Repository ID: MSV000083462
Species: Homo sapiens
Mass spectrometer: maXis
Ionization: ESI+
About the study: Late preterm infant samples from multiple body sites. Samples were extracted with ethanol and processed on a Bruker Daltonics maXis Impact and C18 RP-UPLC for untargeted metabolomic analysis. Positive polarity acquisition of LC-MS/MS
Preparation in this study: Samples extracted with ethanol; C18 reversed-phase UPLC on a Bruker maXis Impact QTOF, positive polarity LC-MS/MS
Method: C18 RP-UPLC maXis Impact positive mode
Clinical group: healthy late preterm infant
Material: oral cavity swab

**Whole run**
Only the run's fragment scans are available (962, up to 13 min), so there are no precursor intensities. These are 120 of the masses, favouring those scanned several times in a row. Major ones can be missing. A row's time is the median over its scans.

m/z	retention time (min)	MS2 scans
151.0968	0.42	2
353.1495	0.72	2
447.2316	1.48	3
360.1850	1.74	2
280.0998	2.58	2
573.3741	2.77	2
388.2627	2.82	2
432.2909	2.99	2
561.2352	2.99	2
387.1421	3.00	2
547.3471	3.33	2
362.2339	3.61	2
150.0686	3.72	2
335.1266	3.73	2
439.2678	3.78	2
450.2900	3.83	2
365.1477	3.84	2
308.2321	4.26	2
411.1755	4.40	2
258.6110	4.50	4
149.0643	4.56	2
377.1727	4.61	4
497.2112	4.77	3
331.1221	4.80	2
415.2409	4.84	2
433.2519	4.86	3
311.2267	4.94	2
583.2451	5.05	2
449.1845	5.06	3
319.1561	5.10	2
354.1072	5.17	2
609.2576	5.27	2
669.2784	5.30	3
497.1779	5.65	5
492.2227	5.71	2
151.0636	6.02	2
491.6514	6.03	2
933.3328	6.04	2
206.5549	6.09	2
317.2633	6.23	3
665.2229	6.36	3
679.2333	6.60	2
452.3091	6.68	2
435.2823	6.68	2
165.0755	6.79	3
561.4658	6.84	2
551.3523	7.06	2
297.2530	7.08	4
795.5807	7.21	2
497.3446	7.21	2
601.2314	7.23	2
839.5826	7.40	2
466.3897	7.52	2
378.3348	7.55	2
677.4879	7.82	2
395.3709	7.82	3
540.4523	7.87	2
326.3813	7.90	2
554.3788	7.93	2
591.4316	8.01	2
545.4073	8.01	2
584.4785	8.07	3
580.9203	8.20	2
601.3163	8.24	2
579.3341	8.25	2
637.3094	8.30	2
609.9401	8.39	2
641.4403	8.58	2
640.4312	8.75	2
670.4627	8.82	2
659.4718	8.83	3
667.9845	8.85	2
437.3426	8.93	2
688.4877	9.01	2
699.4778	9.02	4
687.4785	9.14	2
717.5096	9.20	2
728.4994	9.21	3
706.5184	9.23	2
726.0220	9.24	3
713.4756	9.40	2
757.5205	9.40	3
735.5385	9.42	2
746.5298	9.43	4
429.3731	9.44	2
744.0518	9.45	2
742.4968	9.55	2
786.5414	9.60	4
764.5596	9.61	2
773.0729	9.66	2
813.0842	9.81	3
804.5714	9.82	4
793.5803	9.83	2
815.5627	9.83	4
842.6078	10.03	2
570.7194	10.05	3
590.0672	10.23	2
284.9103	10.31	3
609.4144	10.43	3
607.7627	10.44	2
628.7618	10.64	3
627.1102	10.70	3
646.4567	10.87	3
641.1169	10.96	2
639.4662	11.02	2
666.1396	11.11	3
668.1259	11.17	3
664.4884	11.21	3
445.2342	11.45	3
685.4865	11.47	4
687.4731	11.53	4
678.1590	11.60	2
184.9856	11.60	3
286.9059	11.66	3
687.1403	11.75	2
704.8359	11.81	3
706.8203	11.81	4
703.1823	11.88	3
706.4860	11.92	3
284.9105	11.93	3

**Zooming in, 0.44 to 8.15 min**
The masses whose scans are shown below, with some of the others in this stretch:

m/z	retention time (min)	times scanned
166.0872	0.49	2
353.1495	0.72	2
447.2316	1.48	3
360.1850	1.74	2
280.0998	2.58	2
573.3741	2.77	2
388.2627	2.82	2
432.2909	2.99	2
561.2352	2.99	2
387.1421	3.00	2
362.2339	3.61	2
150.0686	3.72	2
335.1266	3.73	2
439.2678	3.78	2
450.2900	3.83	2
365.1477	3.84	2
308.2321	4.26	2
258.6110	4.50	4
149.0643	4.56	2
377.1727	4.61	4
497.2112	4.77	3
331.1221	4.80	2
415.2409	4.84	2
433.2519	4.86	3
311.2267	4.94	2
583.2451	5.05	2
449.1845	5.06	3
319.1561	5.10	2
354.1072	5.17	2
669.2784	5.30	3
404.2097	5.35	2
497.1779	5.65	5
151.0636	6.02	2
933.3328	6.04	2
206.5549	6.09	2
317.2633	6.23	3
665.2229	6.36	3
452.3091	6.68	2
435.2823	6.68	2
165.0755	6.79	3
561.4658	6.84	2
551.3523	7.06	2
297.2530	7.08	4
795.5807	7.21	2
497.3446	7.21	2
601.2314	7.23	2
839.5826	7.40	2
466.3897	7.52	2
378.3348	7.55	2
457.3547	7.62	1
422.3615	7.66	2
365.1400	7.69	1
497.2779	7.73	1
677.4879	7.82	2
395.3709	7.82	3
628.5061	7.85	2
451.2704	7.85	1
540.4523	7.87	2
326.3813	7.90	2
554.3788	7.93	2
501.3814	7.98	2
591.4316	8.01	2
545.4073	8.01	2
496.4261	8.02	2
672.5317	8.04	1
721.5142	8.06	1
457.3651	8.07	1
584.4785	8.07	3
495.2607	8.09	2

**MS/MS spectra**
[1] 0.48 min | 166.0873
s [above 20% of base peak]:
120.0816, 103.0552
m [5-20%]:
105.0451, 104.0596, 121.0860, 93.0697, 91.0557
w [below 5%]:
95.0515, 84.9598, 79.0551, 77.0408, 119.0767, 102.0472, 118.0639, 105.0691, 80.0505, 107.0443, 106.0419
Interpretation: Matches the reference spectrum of Phenylalanine. Formula C9H11NO2, ion [M+H]+, structure C(=O)(O)C(N)Cc1ccccc1. Compound class: Carboxylic acids and derivatives.
Annotated peaks:
  79.0551 C6H7+ from *c1ccccc1
  91.0557 C7H7+ benzyl/tropylium
  93.0697 C7H9+ from *Cc1ccccc1
  103.0552 C8H7+ (loss of CH5NO2)
  118.0639 C8H8N+ (loss of CH4O2)
  120.0816 C8H10N+ phenylalanine immonium

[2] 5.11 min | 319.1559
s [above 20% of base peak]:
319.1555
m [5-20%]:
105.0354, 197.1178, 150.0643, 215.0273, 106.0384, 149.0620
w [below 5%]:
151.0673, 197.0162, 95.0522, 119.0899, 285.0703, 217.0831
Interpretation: C16H24NaO5+; most likely C16H24O5 as [M+Na]+. No structure assigned. Estimated probability 0.95. Likely class: Benzene and substituted derivatives.
Candidates for C16H24O5 [M+Na]+, with the chance of each:
  2-[2-(2-propoxyethoxy)ethoxy]ethyl benzoate, CCCOCCOCCOCCOC(=O)c1ccccc1 (in silico): 0.13
  2-[2-(2-hydroxypropoxy)propoxy]propyl benzoate, CC(O)COC(C)COC(C)COC(=O)c1ccccc1: 0.08
  CC(CO)OCC(C)OCC(C)OC(=O)c1ccccc1: 0.06
  2-[2-(2-propan-2-yloxyethoxy)ethoxy]ethyl benzoate, CC(C)OCCOCCOCCOC(=O)c1ccccc1: 0.05
  not listed: 0.68
Annotated peaks:
  105.0354 C7H5O+
  197.1178 C11H17O3+
  217.0831 C11H14NaO3+
  319.1555 C16H24NaO5+ precursor

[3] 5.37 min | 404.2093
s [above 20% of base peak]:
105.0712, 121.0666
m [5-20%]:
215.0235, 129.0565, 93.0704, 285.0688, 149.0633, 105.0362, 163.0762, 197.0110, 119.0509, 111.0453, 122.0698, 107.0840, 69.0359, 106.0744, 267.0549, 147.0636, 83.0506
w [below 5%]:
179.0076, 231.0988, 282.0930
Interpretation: C22H30NO6+; most likely C22H26O6 as [M+NH4]+. No structure assigned. Estimated probability 0.93.
Candidates for C22H26O6 [M+NH4]+, with the chance of each:
  Cc1ccc(C2OC3COC(c4ccc(C)cc4)OC3C(C(O)CO)O2)cc1: 0.47
  Cc1ccc(C2OCC(C(O)C(O)C3COC(c4ccc(C)cc4)O3)O2)cc1: 0.09
  Cc1ccccc1C1OC2COC(c3ccccc3C)OC2C(C(O)CO)O1: 0.04
  Cc1ccc(C2OCC(C3OC(c4ccc(C)cc4)OC3C(O)CO)O2)cc1: 0.03
  not listed: 0.37
Annotated peaks:
  83.0506 C5H7O+
  93.0704 C7H9+
  105.0712 C8H9+
  107.0840 C8H11+
  111.0453 C6H7O2+
  119.0509 C8H7O+
  121.0666 C8H9O+
  129.0565 C6H9O3+
  147.0636 C6H11O4+
  163.0762 C10H11O2+

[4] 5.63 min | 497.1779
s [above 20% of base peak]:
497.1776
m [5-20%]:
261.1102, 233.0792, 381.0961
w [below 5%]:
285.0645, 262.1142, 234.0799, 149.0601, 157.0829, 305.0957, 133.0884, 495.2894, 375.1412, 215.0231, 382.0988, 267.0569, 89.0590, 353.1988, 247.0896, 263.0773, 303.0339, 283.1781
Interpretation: C25H30NaO9+; most likely C25H30O9 as [M+Na]+. No structure assigned. Estimated probability 0.91. Likely class: Benzene and substituted derivatives.
Annotated peaks:
  89.0590 C4H9O2+
  149.0601 C9H9O2+
  157.0829 C6H14NaO3+
  381.0961 C19H18NaO7+
  497.1776 C25H30NaO9+ precursor

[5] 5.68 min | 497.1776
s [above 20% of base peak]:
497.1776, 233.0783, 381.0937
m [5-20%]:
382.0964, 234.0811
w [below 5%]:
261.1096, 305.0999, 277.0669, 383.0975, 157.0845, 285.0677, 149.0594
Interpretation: C25H30NaO9+; most likely C25H30O9 as [M+Na]+. No structure assigned. Estimated probability 0.92. Likely class: Benzene and substituted derivatives.
Annotated peaks:
  233.0783 C11H14NaO4+
  381.0937 C19H18NaO7+
  497.1776 C25H30NaO9+ precursor

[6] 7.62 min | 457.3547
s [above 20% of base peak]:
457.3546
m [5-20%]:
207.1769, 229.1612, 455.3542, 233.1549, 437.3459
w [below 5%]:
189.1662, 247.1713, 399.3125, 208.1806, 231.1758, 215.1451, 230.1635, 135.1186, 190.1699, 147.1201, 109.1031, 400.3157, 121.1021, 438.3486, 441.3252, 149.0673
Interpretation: Losses from the precursor: HF to 437.3459. Fragments with one fitting formula: 135.1186 C10H15+, 121.1021 C9H13+, 109.1031 C8H13+.

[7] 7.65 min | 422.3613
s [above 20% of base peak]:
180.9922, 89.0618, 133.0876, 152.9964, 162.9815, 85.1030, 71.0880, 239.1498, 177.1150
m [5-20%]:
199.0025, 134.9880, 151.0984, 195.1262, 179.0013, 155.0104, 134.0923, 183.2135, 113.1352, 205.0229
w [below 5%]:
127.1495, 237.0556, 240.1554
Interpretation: Fragments with one fitting formula: 89.0618 C4H9O2+, 85.1030 C6H13+. Often a marker: 89.0618 (polyethylene glycol unit); isomers are possible.

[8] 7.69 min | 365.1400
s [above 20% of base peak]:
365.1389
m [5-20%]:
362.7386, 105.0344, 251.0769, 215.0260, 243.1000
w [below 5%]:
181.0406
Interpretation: Best ion formula, uncertain: C20H22NaO5+. This scan alone may not settle the call.

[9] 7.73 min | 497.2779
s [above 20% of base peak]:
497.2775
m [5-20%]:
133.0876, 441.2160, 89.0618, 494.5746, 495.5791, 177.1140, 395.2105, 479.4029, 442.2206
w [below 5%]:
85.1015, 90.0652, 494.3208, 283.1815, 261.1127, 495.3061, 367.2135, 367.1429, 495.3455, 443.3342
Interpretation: Best ion formula, uncertain: C24H42NaO9+. This scan alone may not settle the call.

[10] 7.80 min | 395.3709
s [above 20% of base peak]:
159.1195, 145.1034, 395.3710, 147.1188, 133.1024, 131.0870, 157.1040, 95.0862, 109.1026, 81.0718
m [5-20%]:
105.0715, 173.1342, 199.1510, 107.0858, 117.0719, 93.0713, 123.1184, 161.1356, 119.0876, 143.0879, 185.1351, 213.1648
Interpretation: C29H47+; most likely C29H50O2 as [M+H-2H2O]+. No structure assigned. Estimated probability 0.90. Likely class: Steroids and steroid derivatives.
Annotated peaks:
  81.0718 C6H9+
  93.0713 C7H9+
  95.0862 C7H11+
  105.0715 C8H9+
  107.0858 C8H11+
  109.1026 C8H13+
  117.0719 C9H9+
  119.0876 C9H11+
  123.1184 C9H15+
  131.0870 C10H11+
  133.1024 C10H13+
  147.1188 C11H15+
  173.1342 C13H17+
  213.1648 C16H21+
  395.3710 C29H47+ precursor

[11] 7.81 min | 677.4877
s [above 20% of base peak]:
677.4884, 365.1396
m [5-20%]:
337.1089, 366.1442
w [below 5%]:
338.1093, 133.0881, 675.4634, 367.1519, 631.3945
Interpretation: Best ion formula, uncertain: C34H70NaO11+. Another ion of the same compound would help confirm this.

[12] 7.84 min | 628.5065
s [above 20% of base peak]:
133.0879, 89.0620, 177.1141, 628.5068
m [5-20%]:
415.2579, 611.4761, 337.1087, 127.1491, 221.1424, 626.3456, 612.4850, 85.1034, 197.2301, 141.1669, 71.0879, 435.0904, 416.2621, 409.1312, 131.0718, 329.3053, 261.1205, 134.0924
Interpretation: Best ion formula, uncertain: C32H70NO10+. This scan alone may not settle the call. Estimated probability 0.54.
Candidates for C32H66O10 [M+NH4]+, with the chance of each:
  CCCCCCCCCCCCCCOCCOCCOCCOCCOCCOCCOCCOCCOCCO: 0.22
  CCCCCCCCOCCOCCOCCOCCOCCOCCOCCOCCOCCOCCCCCC: 0.03
  not listed: 0.75
Annotated peaks:
  127.1491 C9H19+
  131.0718 C6H11O3+
  133.0879 C6H13O3+
  177.1141 C8H17O4+
  329.3053 C20H41O3+
  415.2579 C18H39O10+
  611.4761 C32H67O10+ (loss of NH3)
  628.5068 C32H70NO10+ precursor

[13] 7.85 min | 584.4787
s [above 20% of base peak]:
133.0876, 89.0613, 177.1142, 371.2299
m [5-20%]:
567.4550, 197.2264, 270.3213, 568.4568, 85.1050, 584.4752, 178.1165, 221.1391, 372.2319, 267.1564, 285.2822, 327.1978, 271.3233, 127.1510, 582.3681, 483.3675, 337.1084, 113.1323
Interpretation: C30H66NO9+; most likely C30H62O9 as [M+NH4]+. No structure assigned. This scan alone may not settle the call. Estimated probability 0.74.
Candidates for C30H62O9 [M+NH4]+, with the chance of each:
  CCCCCCCCCCCCCCOCCOCCOCCOCCOCCOCCOCCOCCO: 0.48
  not listed: 0.52
Annotated peaks:
  89.0613 C4H9O2+
  113.1323 C8H17+
  133.0876 C6H13O3+
  177.1142 C8H17O4+
  197.2264 C14H29+
  221.1391 C10H21O5+
  285.2822 C18H37O2+
  371.2299 C16H35O9+
  584.4752 C30H66NO9+ precursor

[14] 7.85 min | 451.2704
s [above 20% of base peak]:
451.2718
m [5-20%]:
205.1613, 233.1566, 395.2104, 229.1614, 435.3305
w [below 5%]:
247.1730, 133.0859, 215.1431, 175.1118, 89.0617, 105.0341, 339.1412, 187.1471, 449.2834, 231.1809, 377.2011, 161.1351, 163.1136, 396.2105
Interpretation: Best ion formula, uncertain: C23H40NaO7+. Another ion of the same compound would help confirm this. Estimated probability 0.61.
Annotated peaks:
  89.0617 C4H9O2+
  105.0341 C7H5O+
  133.0859 C6H13O3+
  163.1136 C11H15O+
  175.1118 C12H15O+
  205.1613 C14H21O+
  229.1614 C16H21O+
  233.1566 C15H21O2+
  339.1412 C15H24NaO7+
  451.2718 C23H40NaO7+ precursor

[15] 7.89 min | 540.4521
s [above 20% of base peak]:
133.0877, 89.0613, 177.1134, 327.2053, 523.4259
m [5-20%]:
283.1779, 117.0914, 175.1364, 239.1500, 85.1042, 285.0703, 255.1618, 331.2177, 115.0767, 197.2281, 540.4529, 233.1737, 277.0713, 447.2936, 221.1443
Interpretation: [M+NH4]+ of C28H58O8; a weak lead is CCCCCCCCCCCCCCOCCOCCOCCOCCOCCOCCOCCO or something close to it. This scan alone may not settle the call. Estimated probability 0.59.
Annotated peaks:
  115.0767 C6H11O2+
  117.0914 C6H13O2+
  197.2281 C14H29+
  233.1737 C12H25O4+
  239.1500 C10H23O6+
  327.2053 C14H31O8+
  523.4259 C28H59O8+ (loss of NH3)
  540.4529 C28H62NO8+ precursor

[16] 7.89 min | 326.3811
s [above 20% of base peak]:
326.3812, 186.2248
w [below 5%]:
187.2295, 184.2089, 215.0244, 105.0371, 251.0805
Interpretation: Ion formula C22H48N+; adduct and structure open. This scan alone may not settle the call.

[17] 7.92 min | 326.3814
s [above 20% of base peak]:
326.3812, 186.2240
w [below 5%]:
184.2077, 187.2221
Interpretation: [M]+ of C22H48N: Didecyl-dimethylammonium, CCCCCCCCCC[N+](C)(C)CCCCCCCCCC, or an isomer much like it. Estimated probability 0.96. Likely class: Organonitrogen compounds.
Annotated peaks:
  184.2077 C12H26N+
  186.2240 C12H28N+
  326.3812 C22H48N+ precursor

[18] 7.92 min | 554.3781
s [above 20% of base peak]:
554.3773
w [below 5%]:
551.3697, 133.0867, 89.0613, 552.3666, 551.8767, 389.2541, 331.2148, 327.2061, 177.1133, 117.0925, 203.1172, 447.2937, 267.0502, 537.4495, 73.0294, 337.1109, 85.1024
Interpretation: Fragments with one fitting formula: 89.0613 C4H9O2+, 85.1024 C6H13+, 73.0294 C3H5O2+. Often a marker: 89.0613 (polyethylene glycol unit); isomers are possible.

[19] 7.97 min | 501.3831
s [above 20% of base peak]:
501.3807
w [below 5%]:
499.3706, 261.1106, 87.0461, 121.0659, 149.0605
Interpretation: Best ion formula, uncertain: C26H54NaO7+. Another ion of the same compound would help confirm this.

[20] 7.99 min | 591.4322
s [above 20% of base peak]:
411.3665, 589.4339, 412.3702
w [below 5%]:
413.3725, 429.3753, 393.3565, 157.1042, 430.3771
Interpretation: Best ion formula, uncertain: C35H59O7+. This scan alone may not settle the call. Estimated probability 0.66.
Candidates for C35H58O7 [M+H]+, with the chance of each:
  CCC(CCC(C)C1CCC2C3C(=O)C=C4CC(OC5OC(CO)C(O)C(O)C5O)CCC4(C)C3CCC12C)C(C)C: 0.18
  not listed: 0.82
Annotated peaks:
  411.3665 C29H47O+

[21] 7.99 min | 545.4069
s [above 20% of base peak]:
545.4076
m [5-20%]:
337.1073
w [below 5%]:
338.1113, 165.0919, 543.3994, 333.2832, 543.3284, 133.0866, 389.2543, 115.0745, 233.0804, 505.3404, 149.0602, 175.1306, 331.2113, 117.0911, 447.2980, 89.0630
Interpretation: Best ion formula, uncertain: C28H58NaO8+. Another ion of the same compound would help confirm this.

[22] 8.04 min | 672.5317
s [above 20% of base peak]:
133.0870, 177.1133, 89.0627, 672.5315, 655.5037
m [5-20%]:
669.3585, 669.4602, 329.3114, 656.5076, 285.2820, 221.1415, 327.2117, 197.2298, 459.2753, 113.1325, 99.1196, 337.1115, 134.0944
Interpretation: Best ion formula, uncertain: C34H74NO11+. This scan alone may not settle the call. Estimated probability 0.73.
Candidates for C34H70O11 [M+NH4]+, with the chance of each:
  CCCCCCCCCCCCCCOCCOCCOCCOCCOCCOCCOCCOCCOCCOCCO: 0.24
  CCCCCCCOCCOCCOCCOCCOCCOCCOCCOCCOCCOCCOCCCCCCC: 0.04
  CCCCCCCCOCCOCCOCCOCCOCCOCCOCCOCCOCCOCCOCCCCCC: 0.03
  not listed: 0.69
Annotated peaks:
  113.1325 C8H17+
  133.0870 C6H13O3+
  177.1133 C8H17O4+
  285.2820 C18H37O2+
  655.5037 C34H71O11+ (loss of NH3)
  672.5315 C34H74NO11+ precursor

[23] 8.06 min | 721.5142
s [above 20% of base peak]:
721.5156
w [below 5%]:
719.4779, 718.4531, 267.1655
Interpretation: Best ion formula, uncertain: C36H74NaO12+. Another ion of the same compound would help confirm this.

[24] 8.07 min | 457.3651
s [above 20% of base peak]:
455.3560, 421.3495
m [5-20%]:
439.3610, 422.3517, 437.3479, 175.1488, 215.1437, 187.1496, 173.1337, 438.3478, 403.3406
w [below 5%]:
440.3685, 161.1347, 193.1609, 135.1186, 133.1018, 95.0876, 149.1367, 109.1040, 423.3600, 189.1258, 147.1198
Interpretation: C30H47O3+; most likely C30H46O3 as [M+H]+. No structure assigned. The selected precursor is its M+2 isotope peak. Estimated probability 0.70.

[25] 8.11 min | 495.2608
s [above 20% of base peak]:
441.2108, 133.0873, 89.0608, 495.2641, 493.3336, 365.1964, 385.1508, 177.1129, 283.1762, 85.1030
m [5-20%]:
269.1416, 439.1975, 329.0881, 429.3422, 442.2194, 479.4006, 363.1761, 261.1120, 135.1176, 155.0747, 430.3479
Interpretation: Best ion formula, uncertain: C30H40O4P+. This scan alone may not settle the call.

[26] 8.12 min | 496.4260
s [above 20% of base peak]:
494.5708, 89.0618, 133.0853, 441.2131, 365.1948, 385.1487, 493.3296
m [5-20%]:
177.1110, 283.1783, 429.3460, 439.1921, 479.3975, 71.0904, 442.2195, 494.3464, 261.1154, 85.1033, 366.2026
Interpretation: Best ion formula, uncertain: C26H58NO7+. This scan alone may not settle the call.

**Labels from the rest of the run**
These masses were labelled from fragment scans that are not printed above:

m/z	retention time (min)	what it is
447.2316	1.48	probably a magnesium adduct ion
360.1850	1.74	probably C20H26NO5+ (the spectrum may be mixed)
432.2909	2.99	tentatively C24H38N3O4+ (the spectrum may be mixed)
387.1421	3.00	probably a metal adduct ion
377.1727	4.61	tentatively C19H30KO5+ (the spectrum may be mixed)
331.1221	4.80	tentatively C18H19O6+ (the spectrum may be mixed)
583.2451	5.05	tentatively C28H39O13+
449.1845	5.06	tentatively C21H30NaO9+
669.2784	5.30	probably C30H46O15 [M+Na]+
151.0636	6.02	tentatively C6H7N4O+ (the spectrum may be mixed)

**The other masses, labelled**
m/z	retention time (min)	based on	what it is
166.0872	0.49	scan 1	putatively Phenylalanine, C9H11NO2 [M+H]+
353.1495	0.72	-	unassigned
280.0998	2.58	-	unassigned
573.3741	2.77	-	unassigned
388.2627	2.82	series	probably an ethoxylated polymer, one of a series 44.026 Da apart in neutral mass
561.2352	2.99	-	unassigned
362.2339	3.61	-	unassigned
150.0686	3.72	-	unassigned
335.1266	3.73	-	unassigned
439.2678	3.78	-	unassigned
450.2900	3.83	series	probably an ethoxylated polymer, one of a series 44.026 Da apart in neutral mass
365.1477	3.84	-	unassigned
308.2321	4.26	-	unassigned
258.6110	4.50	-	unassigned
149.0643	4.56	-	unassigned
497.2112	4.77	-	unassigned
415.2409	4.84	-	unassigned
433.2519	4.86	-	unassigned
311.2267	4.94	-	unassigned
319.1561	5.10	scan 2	probably C16H24O5 [M+Na]+
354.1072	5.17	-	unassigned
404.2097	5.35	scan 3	probably C22H26O6 [M+NH4]+
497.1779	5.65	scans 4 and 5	probably C25H30O9 [M+Na]+
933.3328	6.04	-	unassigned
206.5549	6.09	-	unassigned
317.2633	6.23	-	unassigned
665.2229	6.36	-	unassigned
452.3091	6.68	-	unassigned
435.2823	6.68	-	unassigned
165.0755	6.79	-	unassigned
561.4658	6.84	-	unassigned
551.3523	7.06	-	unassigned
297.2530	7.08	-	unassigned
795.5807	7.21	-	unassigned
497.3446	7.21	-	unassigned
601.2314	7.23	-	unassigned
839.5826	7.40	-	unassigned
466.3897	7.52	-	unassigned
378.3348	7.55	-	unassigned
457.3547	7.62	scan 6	unassigned
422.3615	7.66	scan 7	unassigned
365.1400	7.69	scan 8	tentatively C20H22NaO5+
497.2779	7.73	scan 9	tentatively C24H42NaO9+
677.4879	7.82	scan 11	tentatively C34H70NaO11+
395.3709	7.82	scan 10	probably C29H50O2 [M+H-2H2O]+
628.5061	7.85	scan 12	tentatively C32H70NO10+, in a PEG-type series, so probably a contaminant
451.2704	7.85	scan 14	tentatively C23H40NaO7+
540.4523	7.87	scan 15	tentatively CCCCCCCCCCCCCCOCCOCCOCCOCCOCCOCCOCCO or an isomer, C28H58O8 [M+NH4]+, usually a lab contaminant
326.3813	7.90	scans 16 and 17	Didecyl-dimethylammonium or an isomer, C22H48N [M]+, usually a lab contaminant
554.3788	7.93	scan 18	unassigned
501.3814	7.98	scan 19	tentatively C26H54NaO7+
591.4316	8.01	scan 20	tentatively C35H59O7+
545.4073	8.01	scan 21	tentatively C28H58NaO8+
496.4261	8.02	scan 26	tentatively C26H58NO7+, in a PEG-type series, so probably a contaminant
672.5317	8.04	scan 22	tentatively C34H74NO11+, in a PEG-type series, so probably a contaminant
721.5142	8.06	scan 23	tentatively C36H74NaO12+
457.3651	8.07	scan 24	perhaps an isotope peak of C30H47O3+
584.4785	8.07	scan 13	probably C30H62O9 [M+NH4]+, in a PEG-type series, so probably a contaminant
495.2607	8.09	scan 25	tentatively C30H40O4P+